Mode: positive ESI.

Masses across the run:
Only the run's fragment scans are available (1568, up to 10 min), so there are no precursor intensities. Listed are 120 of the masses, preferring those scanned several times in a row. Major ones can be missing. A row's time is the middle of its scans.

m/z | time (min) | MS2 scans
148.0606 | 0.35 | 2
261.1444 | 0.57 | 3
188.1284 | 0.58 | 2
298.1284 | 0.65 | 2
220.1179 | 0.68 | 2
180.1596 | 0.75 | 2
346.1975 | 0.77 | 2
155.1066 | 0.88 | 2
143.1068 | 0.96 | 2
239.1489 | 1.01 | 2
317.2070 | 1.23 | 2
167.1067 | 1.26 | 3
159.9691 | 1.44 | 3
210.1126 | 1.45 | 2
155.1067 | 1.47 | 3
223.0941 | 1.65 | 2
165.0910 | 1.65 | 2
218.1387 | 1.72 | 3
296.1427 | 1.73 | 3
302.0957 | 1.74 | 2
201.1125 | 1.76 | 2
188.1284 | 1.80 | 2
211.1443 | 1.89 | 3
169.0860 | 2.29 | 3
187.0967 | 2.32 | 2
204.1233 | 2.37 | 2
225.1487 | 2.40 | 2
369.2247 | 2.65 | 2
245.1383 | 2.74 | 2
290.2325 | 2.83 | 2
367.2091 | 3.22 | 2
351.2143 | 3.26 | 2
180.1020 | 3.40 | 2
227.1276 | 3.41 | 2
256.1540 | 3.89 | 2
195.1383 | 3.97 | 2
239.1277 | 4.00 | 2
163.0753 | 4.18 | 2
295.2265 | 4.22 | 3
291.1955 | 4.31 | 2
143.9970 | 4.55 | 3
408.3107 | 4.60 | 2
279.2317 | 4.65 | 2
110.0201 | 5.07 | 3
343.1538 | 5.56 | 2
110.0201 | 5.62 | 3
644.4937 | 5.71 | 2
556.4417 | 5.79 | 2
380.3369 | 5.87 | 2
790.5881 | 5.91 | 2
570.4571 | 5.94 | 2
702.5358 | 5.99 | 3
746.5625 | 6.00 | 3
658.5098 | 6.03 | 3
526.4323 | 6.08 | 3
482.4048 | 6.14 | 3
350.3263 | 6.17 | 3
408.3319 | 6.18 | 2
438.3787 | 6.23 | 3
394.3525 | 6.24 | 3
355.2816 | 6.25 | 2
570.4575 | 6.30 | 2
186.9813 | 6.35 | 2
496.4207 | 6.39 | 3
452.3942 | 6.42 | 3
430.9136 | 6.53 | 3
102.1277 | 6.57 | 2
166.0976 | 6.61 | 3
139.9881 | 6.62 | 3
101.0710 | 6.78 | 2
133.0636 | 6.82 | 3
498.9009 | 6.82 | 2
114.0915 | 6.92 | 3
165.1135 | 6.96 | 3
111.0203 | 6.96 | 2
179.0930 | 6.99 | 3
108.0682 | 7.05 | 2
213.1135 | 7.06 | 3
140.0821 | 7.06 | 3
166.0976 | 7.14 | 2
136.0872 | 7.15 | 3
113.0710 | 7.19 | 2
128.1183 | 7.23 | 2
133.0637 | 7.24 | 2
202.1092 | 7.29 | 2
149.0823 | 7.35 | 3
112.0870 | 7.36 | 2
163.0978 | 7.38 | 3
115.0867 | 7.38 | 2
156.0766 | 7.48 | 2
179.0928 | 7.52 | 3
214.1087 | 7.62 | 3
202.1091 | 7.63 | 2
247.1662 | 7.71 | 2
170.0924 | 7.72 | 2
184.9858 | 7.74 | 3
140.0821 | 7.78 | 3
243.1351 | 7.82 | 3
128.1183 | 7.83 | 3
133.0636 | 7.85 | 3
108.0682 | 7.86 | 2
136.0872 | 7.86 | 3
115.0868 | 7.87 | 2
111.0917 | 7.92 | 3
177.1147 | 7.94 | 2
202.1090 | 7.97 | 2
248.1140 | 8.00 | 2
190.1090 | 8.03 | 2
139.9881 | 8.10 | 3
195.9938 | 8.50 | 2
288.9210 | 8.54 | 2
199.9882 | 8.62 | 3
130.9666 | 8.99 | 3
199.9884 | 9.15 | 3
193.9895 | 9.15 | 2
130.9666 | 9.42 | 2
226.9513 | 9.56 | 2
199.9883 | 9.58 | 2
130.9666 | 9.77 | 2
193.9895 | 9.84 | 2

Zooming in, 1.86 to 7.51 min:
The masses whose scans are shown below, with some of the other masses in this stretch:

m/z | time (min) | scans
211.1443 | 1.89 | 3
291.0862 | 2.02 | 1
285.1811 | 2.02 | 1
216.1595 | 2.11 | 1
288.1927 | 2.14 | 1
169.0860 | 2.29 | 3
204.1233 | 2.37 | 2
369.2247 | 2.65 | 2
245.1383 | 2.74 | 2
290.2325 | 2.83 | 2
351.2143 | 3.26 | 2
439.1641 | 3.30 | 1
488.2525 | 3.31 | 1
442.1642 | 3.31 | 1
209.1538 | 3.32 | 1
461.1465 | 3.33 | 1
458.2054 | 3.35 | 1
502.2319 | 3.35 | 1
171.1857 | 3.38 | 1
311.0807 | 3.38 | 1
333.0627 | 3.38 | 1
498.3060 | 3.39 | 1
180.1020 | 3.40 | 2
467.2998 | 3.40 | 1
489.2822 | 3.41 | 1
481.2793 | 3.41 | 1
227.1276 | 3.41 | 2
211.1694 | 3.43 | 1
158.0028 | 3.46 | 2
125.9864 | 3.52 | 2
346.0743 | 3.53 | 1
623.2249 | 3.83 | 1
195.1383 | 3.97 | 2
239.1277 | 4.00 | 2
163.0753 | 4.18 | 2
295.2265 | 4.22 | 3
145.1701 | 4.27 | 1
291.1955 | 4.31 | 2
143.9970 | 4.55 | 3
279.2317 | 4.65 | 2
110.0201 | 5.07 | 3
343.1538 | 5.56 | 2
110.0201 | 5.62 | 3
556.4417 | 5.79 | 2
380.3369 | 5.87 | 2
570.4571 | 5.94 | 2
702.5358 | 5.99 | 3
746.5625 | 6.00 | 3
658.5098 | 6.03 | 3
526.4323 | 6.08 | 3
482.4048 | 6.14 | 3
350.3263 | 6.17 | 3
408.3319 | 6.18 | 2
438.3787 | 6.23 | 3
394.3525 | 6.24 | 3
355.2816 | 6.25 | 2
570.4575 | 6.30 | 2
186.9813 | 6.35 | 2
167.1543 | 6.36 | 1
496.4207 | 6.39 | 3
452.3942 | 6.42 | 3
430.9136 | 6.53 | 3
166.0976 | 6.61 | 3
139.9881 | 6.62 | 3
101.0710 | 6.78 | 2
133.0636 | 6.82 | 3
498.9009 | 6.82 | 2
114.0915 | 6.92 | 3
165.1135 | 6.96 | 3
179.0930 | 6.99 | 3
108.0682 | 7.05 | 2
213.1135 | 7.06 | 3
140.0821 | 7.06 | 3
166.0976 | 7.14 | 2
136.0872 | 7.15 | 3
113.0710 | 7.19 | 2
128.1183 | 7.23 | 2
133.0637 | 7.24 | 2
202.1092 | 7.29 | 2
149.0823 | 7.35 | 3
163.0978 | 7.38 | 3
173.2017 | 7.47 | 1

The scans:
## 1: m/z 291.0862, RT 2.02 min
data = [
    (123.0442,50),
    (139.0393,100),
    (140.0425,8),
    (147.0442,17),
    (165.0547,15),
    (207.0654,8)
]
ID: Neutral formula C15H14O6 ([M+H]+); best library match epicatechin, SMILES Oc1cc(O)c2c(c1)OC(c1ccc(O)c(O)c1)C(O)C2. Ambiguous: 3`,4,4`,5,7-Pentahydroxyflavan (Oc1cc(O)c2c(c1)OC(c1ccc(O)c(O)c1)CC2O) fits too. Class: Phenylpropanoids and polyketides / Flavonoids.
Annotated peaks: 123.0442 = C7H7O2+; 139.0393 = C7H7O3+; 147.0442 = C9H7O2+; 165.0547 = C9H9O3+; 207.0654 = C11H11O4+

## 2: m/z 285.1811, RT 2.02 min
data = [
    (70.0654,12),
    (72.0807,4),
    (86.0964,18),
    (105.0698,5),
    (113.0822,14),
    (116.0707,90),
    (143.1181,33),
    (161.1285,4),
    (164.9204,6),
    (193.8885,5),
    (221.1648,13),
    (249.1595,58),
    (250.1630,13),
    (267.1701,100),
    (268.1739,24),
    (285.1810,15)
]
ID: Tentative composition C14H25N2O4+. (p = 0.82).
Annotated peaks: 70.0654 = C4H8N+; 72.0807 = C4H10N+; 86.0964 = C5H12N+; 105.0698 = C8H9+; 116.0707 = C5H10NO2+; 143.1181 = C7H15N2O+; 161.1285 = C7H17N2O2+; 221.1648 = C13H21N2O+; 249.1595 = C14H21N2O2+; 267.1701 = C14H23N2O3+; 285.1810 = C14H25N2O4+ precursor

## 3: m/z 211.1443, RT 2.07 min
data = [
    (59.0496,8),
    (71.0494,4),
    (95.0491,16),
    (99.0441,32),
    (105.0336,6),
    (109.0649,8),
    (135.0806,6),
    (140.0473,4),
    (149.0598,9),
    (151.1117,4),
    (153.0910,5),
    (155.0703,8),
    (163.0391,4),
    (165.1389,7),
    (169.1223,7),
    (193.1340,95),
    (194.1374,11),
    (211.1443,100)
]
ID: Ion formula C11H19N2O2+; adduct and structure open. (p = 0.99).
Annotated peaks: 59.0496 = C3H7O+; 71.0494 = C4H7O+; 95.0491 = C6H7O+; 99.0441 = C5H7O2+; 105.0336 = C7H5O+; 109.0649 = C7H9O+; 135.0806 = C9H11O+; 151.1117 = C10H15O+; 153.0910 = C9H13O2+; 165.1389 = C10H17N2+; 169.1223 = C10H17O2+; 193.1340 = C11H17N2O+; 211.1443 = C11H19N2O2+ precursor

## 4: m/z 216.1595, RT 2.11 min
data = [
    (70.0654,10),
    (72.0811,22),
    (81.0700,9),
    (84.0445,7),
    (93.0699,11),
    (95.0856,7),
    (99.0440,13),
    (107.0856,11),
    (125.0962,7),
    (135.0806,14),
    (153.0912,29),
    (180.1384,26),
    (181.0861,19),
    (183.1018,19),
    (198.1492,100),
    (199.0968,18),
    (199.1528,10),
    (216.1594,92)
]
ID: Ion C11H22NO3+, likely [M+H]+ of C11H21NO3; structure open. (p = 0.77).
Annotated peaks: 70.0654 = C4H8N+; 72.0811 = C4H10N+; 81.0700 = C6H9+; 84.0445 = C4H6NO+; 93.0699 = C7H9+; 95.0856 = C7H11+; 99.0440 = C5H7O2+; 107.0856 = C8H11+; 125.0962 = C8H13O+; 135.0806 = C9H11O+; 153.0912 = C9H13O2+; 180.1384 = C11H18NO+; 198.1492 = C11H20NO2+; 216.1594 = C11H22NO3+ precursor

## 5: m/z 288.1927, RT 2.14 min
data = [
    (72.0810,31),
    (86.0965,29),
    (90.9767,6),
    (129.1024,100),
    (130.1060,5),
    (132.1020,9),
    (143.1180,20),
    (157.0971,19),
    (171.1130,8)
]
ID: Ion C13H26N3O4+, likely [M+H]+ of C13H25N3O4; structure open. (p = 0.97). Class: Carboxylic acids and derivatives.
Annotated peaks: 72.0810 = C4H10N+; 86.0965 = C5H12N+; 129.1024 = C6H13N2O+; 132.1020 = C6H14NO2+; 143.1180 = C7H15N2O+; 157.0971 = C7H13N2O2+; 171.1130 = C8H15N2O2+
Ranked candidates for C13H25N3O4 [M+H]+: Gly-Val-Leu, CC(C)CC(NC(=O)C(NC(=O)CN)C(C)C)C(=O)O: 0.32; Gly-Val-Ile, CCC(C)C(NC(=O)C(NC(=O)CN)C(C)C)C(=O)O: 0.07; none of these: 0.61

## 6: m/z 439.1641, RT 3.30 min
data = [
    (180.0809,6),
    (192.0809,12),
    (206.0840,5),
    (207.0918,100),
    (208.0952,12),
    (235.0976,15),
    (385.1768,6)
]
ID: Tentatively CC(O)CCc1nc(Cl)c(CO)n1Cc1ccc(-c2ccccc2-c2nn[nH]n2)cc1 or a related isomer (C22H23ClN6O2, [M+H]+). (p = 0.52).
Annotated peaks: 180.0809 = C13H10N+; 192.0809 = C14H10N+; 207.0918 = C14H11N2+; 235.0976 = C14H11N4+; 385.1768 = C22H21N6O+
Ranked candidates for C22H23ClN6O2 [M+H]+: CC(O)CCc1nc(Cl)c(CO)n1Cc1ccc(-c2ccccc2-c2nn[nH]n2)cc1: 0.41; CCCC(O)c1nc(Cl)c(CO)n1Cc1ccc(-c2ccccc2-c2nn[nH]n2)cc1: 0.06; none of these: 0.53

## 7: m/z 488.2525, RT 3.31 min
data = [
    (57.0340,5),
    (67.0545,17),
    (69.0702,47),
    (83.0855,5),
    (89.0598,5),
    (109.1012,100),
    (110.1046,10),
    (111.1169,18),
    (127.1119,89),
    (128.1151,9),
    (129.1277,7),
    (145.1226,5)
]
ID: Tentative composition C20H42NO10S+. Another ion of the same compound would help confirm this. (p = 0.51).
Annotated peaks: 57.0340 = C3H5O+; 67.0545 = C5H7+; 69.0702 = C5H9+; 83.0855 = C6H11+; 89.0598 = C4H9O2+; 109.1012 = C8H13+; 111.1169 = C8H15+; 127.1119 = C8H15O+; 129.1277 = C8H17O+; 145.1226 = C8H17O2+

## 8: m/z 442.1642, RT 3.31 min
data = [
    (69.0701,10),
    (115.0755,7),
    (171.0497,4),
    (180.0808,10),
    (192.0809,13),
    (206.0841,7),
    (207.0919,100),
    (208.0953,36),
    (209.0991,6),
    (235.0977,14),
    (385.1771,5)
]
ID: By mass alone: 115.0755 C6H11O2+, 69.0701 C5H9+. No confident formula. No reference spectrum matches.

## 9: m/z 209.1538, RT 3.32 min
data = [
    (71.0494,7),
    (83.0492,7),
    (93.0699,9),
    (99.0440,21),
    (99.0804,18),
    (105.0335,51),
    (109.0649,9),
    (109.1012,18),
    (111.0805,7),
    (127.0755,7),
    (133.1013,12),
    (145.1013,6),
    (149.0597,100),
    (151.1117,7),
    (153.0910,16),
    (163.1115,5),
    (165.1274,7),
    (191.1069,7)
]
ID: Ion C13H21O2+, likely [M+H]+ of C13H20O2; structure open. (p = 0.89).
Annotated peaks: 71.0494 = C4H7O+; 83.0492 = C5H7O+; 93.0699 = C7H9+; 99.0440 = C5H7O2+; 99.0804 = C6H11O+; 105.0335 = C7H5O+; 109.0649 = C7H9O+; 109.1012 = C8H13+; 111.0805 = C7H11O+; 127.0755 = C7H11O2+; 133.1013 = C10H13+; 145.1013 = C11H13+; 151.1117 = C10H15O+; 153.0910 = C9H13O2+; 163.1115 = C11H15O+; 165.1274 = C11H17O+

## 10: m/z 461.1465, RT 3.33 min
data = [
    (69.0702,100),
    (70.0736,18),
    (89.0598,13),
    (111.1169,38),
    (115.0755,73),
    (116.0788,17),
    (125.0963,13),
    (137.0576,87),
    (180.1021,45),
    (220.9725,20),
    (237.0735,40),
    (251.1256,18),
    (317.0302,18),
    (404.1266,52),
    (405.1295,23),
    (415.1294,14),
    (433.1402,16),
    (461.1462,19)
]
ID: Elutes with scan 6, and the two masses fit one molecule, C22H23ClN6O2, as [M+H]+ there and [M+Na]+ here. From this scan alone: Tentatively CCCC(O)c1nc(Cl)c(CO)n1Cc1ccc(-c2ccccc2-c2nn[nH]n2)cc1 or a related isomer (C22H23ClN6O2, [M+Na]+). A better scan would help confirm this. (p = 0.50).
Annotated peaks: 69.0702 = C5H9+; 111.1169 = C8H15+; 115.0755 = C6H11O2+; 125.0963 = C8H13O+; 251.1256 = C10H15N6O2+; 461.1462 = C22H23ClN6NaO2+ precursor
Ranked candidates for C22H23ClN6O2 [M+Na]+: CCCC(O)c1nc(Cl)c(CO)n1Cc1ccc(-c2ccccc2-c2nn[nH]n2)cc1: 0.17; CC(O)CCc1nc(Cl)c(CO)n1Cc1ccc(-c2ccccc2-c2nn[nH]n2)cc1: 0.13; CCCCc1nc(Cl)c(C(O)O)n1Cc1ccc(-c2ccccc2-c2nn[nH]n2)cc1: 0.09; none of these: 0.61

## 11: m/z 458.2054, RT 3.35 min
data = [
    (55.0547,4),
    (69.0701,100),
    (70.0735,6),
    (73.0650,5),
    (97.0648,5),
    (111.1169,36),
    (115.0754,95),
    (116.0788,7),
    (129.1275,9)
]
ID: By mass alone: 129.1275 C8H17O+, 115.0754 C6H11O2+, 111.1169 C8H15+, 97.0648 C6H9O+, 73.0650 C4H9O+, 69.0701 C5H9+. Candidate ion formulas, none certain: C18H36NO10S+, score 0.22. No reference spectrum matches.

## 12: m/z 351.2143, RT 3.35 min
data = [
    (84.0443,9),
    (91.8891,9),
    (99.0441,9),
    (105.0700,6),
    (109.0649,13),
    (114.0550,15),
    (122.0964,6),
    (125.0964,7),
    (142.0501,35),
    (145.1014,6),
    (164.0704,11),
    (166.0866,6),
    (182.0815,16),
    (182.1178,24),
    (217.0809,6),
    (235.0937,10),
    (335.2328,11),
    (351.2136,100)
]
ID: Tentative composition C18H32NaO5+. A better scan would help confirm this.

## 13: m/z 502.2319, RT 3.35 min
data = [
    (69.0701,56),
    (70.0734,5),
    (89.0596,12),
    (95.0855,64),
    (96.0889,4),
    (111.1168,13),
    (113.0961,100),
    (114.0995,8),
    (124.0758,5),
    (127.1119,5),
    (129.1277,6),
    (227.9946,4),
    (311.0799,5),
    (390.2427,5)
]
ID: By mass alone: 129.1277 C8H17O+, 124.0758 C7H10NO+, 113.0961 C7H13O+, 111.1168 C8H15+, 95.0855 C7H11+, 89.0596 C4H9O2+, 69.0701 C5H9+. Candidate ion formulas, none certain: C20H40NO11S+, score 0.17. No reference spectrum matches.

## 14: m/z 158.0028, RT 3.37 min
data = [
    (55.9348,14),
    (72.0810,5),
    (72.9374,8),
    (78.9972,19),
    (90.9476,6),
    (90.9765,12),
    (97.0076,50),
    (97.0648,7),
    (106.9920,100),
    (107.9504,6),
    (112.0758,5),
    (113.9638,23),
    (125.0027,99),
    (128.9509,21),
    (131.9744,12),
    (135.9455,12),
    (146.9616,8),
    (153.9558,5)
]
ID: No confident formula. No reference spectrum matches.

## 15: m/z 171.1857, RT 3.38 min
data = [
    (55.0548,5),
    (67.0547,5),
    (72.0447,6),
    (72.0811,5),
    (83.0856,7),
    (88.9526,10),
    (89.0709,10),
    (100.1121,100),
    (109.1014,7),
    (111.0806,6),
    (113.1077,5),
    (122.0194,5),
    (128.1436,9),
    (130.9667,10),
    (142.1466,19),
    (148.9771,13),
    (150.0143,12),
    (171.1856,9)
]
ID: Ion C10H23N2+, likely [M+H]+ of C10H22N2; structure open. (p = 0.85).
Annotated peaks: 55.0548 = C4H7+; 67.0547 = C5H7+; 72.0811 = C4H10N+; 83.0856 = C6H11+; 100.1121 = C6H14N+; 113.1077 = C6H13N2+; 128.1436 = C8H18N+; 171.1856 = C10H23N2+ precursor
Ranked candidates for C10H22N2 [M+H]+: N,N,N',N'-tetraethylethene-1,2-diamine, CCN(C=CN(CC)CC)CC: 0.17; none of these: 0.83

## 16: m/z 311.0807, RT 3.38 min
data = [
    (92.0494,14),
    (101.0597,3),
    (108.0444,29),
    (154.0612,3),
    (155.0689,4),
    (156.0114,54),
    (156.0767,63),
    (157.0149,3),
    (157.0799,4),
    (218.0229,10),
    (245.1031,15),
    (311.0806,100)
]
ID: C12H14N4O4S, seen as [M+H]+. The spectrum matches Sulfadimethoxine, COc1cc(NS(=O)(=O)c2ccc(N)cc2)nc(OC)n1 (MSI level 2). Ambiguous: Sulfadoxine (COc1ncnc(NS(=O)(=O)c2ccc(N)cc2)c1OC) fits too. Belongs to Benzene and substituted derivatives.
Annotated peaks: 92.0494 = C6H6N+; 108.0444 = C6H6NO+; 154.0612 = C6H8N3O2+; 156.0114 = C6H6NO2S+; 156.0767 = C6H10N3O2+; 218.0229 = C6H8N3O4S+; 245.1031 = C12H13N4O2+; 311.0806 = C12H15N4O4S+ precursor

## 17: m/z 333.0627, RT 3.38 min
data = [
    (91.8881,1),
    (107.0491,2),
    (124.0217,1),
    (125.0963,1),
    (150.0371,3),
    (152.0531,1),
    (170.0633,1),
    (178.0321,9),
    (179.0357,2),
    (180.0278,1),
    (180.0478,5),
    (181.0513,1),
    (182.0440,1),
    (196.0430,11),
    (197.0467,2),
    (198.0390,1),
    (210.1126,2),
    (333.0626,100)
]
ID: Comes out with scan 16, and together they fit one molecule, C12H14N4O4S, as [M+H]+ there and [M+Na]+ here. Likely Sulfadimethoxine, COc1cc(NS(=O)(=O)c2ccc(N)cc2)nc(OC)n1 (C12H14N4O4S, [M+Na]+). (p = 0.74). Class: Benzene and substituted derivatives. Another ion of the same compound would help confirm this.
Annotated peaks: 107.0491 = C7H7O+; 124.0217 = C6H6NS+; 125.0963 = C8H13O+; 150.0371 = C8H8NS+; 152.0531 = C8H10NS+; 170.0633 = C8H12NOS+; 178.0321 = C9H8NOS+; 180.0478 = C9H10NOS+; 196.0430 = C9H10NO2S+; 333.0626 = C12H14N4NaO4S+ precursor

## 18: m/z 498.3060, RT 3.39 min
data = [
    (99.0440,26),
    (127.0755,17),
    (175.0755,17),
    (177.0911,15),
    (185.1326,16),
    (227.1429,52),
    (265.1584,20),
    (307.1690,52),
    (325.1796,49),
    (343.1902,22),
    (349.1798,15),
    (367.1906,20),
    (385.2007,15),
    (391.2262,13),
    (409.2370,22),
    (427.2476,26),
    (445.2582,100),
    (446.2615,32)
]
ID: Ion C26H44NO8+, likely [M+NH4]+ of C26H40O8; structure open. (p = 0.81).
Annotated peaks: 99.0440 = C5H7O2+; 127.0755 = C7H11O2+; 175.0755 = C11H11O2+; 177.0911 = C11H13O2+; 185.1326 = C14H17+; 227.1429 = C16H19O+; 265.1584 = C19H21O+; 367.1906 = C23H27O4+; 385.2007 = C23H29O5+; 409.2370 = C26H33O4+; 427.2476 = C26H35O5+; 445.2582 = C26H37O6+

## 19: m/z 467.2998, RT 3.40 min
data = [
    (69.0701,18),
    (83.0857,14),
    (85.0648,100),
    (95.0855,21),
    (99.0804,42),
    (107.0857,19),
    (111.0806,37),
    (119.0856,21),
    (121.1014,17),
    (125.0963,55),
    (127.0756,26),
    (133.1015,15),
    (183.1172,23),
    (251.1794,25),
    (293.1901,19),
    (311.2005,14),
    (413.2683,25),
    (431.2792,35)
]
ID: Tentative composition C26H43O7+. A better scan would help confirm this. (p = 0.82).
Annotated peaks: 69.0701 = C5H9+; 83.0857 = C6H11+; 85.0648 = C5H9O+; 95.0855 = C7H11+; 99.0804 = C6H11O+; 107.0857 = C8H11+; 111.0806 = C7H11O+; 119.0856 = C9H11+; 121.1014 = C9H13+; 125.0963 = C8H13O+; 127.0756 = C7H11O2+; 133.1015 = C10H13+; 183.1172 = C14H15+; 251.1794 = C19H23+; 413.2683 = C26H37O4+; 431.2792 = C26H39O5+

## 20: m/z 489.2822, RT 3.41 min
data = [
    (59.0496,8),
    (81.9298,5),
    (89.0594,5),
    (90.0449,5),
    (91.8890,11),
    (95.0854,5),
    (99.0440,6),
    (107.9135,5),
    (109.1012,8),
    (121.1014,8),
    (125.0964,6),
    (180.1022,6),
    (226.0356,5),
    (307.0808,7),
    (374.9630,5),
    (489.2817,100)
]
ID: Tentative composition C26H42NaO7+. A better scan would help confirm this. (p = 0.69).
Annotated peaks: 59.0496 = C3H7O+; 95.0854 = C7H11+; 99.0440 = C5H7O2+; 109.1012 = C8H13+; 121.1014 = C9H13+; 125.0964 = C8H13O+; 489.2817 = C26H42NaO7+ precursor

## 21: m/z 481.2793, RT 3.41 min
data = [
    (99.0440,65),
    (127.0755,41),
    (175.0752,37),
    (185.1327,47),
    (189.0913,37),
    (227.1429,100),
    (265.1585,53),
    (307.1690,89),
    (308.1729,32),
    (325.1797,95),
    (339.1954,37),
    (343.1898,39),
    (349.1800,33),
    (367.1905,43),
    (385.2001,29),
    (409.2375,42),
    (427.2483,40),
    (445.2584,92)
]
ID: Comes out with scan 18, and together they fit one molecule, C26H40O8, as [M+NH4]+ there and [M+H]+ here. That would make the ion C26H41O8+.
Annotated peaks: 99.0440 = C5H7O2+; 127.0755 = C7H11O2+; 175.0752 = C11H11O2+; 185.1327 = C14H17+; 189.0913 = C12H13O2+; 227.1429 = C16H19O+; 349.1800 = C23H25O3+; 367.1905 = C23H27O4+; 385.2001 = C23H29O5+; 409.2375 = C26H33O4+; 427.2483 = C26H35O5+; 445.2584 = C26H37O6+

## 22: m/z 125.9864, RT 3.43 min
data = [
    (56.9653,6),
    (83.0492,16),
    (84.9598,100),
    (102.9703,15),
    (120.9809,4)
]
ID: Reads as calcium adduct ion (CaC3H4NO2+). (p = 0.65)

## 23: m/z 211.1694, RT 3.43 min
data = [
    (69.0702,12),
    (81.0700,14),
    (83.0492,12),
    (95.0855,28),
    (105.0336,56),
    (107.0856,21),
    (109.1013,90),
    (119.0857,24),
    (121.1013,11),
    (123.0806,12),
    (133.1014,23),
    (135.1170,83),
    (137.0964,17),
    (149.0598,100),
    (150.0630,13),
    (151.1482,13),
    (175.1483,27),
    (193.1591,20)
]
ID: Ion C13H23O2+, likely [M+H]+ of C13H22O2; structure open. (p = 0.98).
Annotated peaks: 69.0702 = C5H9+; 81.0700 = C6H9+; 83.0492 = C5H7O+; 95.0855 = C7H11+; 107.0856 = C8H11+; 109.1013 = C8H13+; 121.1013 = C9H13+; 123.0806 = C8H11O+; 133.1014 = C10H13+; 135.1170 = C10H15+; 137.0964 = C9H13O+; 151.1482 = C11H19+; 175.1483 = C13H19+; 193.1591 = C13H21O+

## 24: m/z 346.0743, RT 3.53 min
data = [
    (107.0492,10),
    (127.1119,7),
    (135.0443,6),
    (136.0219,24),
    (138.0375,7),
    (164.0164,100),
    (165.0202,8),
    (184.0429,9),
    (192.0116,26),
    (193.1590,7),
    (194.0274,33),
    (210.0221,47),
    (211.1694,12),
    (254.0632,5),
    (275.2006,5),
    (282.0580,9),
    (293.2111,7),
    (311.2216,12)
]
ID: Tentatively O=C(O)CN1C(=O)C(O)C(c2ccc(O)cc2)Sc2ccccc21 (C17H15NO5S, [M+H]+). (p = 0.65). Class: Benzothiazepines.
Annotated peaks: 107.0492 = C7H7O+; 135.0443 = C8H7O2+; 136.0219 = C7H6NS+; 138.0375 = C7H8NS+; 164.0164 = C8H6NOS+; 184.0429 = C8H10NO2S+; 192.0116 = C9H6NO2S+; 194.0274 = C9H8NO2S+; 210.0221 = C9H8NO3S+; 254.0632 = C15H12NOS+; 282.0580 = C16H12NO2S+
Ranked candidates for C17H15NO5S [M+H]+: O=C(O)CN1C(=O)C(O)C(c2ccc(O)cc2)Sc2ccccc21: 0.65; none of these: 0.35

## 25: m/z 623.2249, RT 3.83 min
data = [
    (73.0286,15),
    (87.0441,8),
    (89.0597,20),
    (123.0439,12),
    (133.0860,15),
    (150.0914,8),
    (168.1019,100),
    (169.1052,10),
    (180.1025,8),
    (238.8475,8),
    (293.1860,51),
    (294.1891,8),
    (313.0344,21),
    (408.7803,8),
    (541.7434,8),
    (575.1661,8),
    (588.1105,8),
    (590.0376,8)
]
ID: By mass alone: 168.1019 C9H14NO2+, 150.0914 C9H12NO+, 133.0860 C6H13O3+, 123.0439 C7H7O2+, 89.0597 C4H9O2+, 87.0441 C4H7O2+, 73.0286 C3H5O2+. Commonly read as 133.0860 (polyethylene glycol unit), 89.0597 (polyethylene glycol unit), though other structures fit. No confident formula. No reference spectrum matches.

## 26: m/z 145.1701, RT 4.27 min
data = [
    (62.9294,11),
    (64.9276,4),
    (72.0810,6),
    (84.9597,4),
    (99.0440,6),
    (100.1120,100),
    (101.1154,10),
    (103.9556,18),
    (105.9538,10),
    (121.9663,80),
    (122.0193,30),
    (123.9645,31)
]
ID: Ion C8H21N2+, likely [M+H]+ of C8H20N2; structure open. Much of the strong signal is not assigned to this ion.

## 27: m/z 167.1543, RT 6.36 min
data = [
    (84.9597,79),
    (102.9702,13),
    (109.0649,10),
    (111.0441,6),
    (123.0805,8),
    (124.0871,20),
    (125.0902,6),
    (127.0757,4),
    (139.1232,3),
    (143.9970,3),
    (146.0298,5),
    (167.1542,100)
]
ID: Tentative composition C10H19N2+. The call may need more than this one scan. Much of the strong signal is not assigned to this ion.

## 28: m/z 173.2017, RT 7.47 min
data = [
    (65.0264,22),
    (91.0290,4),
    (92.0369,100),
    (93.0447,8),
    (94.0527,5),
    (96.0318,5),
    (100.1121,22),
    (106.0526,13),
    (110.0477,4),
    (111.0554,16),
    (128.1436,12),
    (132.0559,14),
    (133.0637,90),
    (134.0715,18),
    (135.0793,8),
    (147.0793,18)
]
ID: Tentative composition C10H25N2+.

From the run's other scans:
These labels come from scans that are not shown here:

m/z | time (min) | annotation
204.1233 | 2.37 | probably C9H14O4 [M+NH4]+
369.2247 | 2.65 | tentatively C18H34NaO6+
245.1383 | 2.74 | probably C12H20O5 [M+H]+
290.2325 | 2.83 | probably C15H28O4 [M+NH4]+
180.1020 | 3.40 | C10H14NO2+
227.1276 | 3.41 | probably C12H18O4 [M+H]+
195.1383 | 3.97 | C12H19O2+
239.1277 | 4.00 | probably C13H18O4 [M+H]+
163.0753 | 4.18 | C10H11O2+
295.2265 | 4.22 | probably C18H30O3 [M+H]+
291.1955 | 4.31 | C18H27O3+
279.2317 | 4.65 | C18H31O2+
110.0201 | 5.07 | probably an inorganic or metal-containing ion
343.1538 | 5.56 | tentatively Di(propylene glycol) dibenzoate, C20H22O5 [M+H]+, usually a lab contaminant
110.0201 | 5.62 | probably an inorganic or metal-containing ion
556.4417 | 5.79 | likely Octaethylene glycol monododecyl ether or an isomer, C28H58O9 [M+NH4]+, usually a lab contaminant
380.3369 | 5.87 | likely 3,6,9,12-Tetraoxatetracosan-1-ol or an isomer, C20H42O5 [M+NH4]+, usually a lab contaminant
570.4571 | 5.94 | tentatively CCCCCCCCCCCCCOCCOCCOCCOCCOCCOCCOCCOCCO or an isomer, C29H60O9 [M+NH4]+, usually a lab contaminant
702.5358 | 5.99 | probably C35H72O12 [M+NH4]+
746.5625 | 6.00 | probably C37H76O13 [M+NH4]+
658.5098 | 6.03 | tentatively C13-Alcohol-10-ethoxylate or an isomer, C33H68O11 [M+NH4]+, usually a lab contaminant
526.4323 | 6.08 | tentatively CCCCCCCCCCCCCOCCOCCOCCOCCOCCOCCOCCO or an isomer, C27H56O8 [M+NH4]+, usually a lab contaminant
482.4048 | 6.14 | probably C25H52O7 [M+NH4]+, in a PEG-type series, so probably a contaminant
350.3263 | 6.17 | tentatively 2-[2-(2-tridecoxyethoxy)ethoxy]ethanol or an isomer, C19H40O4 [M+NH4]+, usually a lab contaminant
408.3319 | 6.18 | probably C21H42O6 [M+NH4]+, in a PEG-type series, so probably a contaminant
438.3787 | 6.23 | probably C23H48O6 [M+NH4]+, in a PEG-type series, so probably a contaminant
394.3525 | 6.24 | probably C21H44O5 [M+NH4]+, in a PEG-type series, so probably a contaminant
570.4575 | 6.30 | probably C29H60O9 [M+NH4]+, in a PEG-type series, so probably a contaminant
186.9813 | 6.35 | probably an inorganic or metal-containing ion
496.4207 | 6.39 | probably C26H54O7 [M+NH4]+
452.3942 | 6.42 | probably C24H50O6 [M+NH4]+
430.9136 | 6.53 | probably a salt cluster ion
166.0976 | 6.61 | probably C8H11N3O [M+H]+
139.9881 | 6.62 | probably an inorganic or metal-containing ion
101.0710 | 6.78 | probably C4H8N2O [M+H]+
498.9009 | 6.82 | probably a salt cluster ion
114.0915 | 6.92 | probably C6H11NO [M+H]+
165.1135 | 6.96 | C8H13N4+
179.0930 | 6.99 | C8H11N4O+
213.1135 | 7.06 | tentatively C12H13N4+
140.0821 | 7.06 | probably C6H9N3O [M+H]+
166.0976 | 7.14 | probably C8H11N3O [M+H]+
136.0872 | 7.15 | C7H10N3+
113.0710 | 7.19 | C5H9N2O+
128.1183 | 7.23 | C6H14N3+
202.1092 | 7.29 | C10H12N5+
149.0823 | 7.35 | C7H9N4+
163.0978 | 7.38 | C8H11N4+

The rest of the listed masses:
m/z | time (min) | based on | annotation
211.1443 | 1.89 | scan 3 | C11H19N2O2+
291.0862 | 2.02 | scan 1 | putatively epicatechin or an isomer, C15H14O6 [M+H]+
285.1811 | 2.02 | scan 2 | tentatively C14H25N2O4+
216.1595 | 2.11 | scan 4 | probably C11H21NO3 [M+H]+
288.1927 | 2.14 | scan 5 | probably C13H25N3O4 [M+H]+
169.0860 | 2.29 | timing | probably [M+H-H2O]+ of the molecule that gives 204.1233 (C9H14O4)
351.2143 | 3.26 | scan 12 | tentatively C18H32NaO5+
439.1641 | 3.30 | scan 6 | tentatively CC(O)CCc1nc(Cl)c(CO)n1Cc1ccc(-c2ccccc2-c2nn[nH]n2)cc1 or an isomer, C22H23ClN6O2 [M+H]+
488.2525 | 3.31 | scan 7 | tentatively C20H42NO10S+
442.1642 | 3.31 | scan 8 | unknown
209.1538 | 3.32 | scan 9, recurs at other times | probably C13H20O2 [M+H]+ (perhaps background, or a peak's tail)
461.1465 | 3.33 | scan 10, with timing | tentatively CCCC(O)c1nc(Cl)c(CO)n1Cc1ccc(-c2ccccc2-c2nn[nH]n2)cc1 or an isomer, C22H23ClN6O2 [M+Na]+, though it may just be [M+Na]+ of the molecule that gives 439.1641 (C22H23ClN6O2)
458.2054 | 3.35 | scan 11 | unknown
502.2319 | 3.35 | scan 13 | unknown
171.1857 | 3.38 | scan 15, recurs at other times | probably C10H22N2 [M+H]+ (perhaps background, or a peak's tail)
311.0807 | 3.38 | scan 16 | putatively Sulfadimethoxine or an isomer, C12H14N4O4S [M+H]+, often an added standard
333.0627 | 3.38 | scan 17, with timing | probably [M+Na]+ of the molecule that gives 311.0807 (putatively Sulfadimethoxine or an isomer), often an added standard
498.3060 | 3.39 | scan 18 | probably C26H40O8 [M+NH4]+
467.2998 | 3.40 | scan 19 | tentatively C26H43O7+
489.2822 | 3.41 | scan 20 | tentatively C26H42NaO7+
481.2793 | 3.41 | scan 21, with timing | probably [M+H]+ of the molecule that gives 498.3060 (C26H40O8)
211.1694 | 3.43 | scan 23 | probably C13H22O2 [M+H]+
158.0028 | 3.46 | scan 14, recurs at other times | unknown (perhaps background, or a peak's tail)
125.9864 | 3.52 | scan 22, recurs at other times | probably a calcium adduct ion (perhaps background, or a peak's tail)
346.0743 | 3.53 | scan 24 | tentatively O=C(O)CN1C(=O)C(O)C(c2ccc(O)cc2)Sc2ccccc21, C17H15NO5S [M+H]+
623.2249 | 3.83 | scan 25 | unknown
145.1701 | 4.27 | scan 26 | probably C8H20N2 [M+H]+ (the spectrum may be mixed)
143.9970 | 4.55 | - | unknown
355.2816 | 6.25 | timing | probably [M+Na]+ of the molecule that gives 350.3263 (tentatively 2-[2-(2-tridecoxyethoxy)ethoxy]ethanol or an isomer), usually a lab contaminant
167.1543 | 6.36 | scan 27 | tentatively C10H19N2+ (the spectrum may be mixed)
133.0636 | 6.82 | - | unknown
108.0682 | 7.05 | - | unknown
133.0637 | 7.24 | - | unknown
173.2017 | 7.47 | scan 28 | tentatively C10H25N2+

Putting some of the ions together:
- At 2.37 min, 2 masses probably come from one molecule, C9H14O4: 204.1233 [M+NH4]+ and 169.0860 [M+H-H2O]+.
- At 3.38 min, 2 masses probably come from one molecule, putatively Sulfadimethoxine or an isomer (C12H14N4O4S), often an added standard: 311.0807 [M+H]+ and 333.0627 [M+Na]+.
- At 3.39 min, 2 masses probably come from one molecule, C26H40O8: 498.3060 [M+NH4]+ and 481.2793 [M+H]+.
- At 6.17 min, 2 masses probably come from one molecule, tentatively 2-[2-(2-tridecoxyethoxy)ethoxy]ethanol or an isomer (C19H40O4), usually a lab contaminant: 350.3263 [M+NH4]+ and 355.2816 [M+Na]+.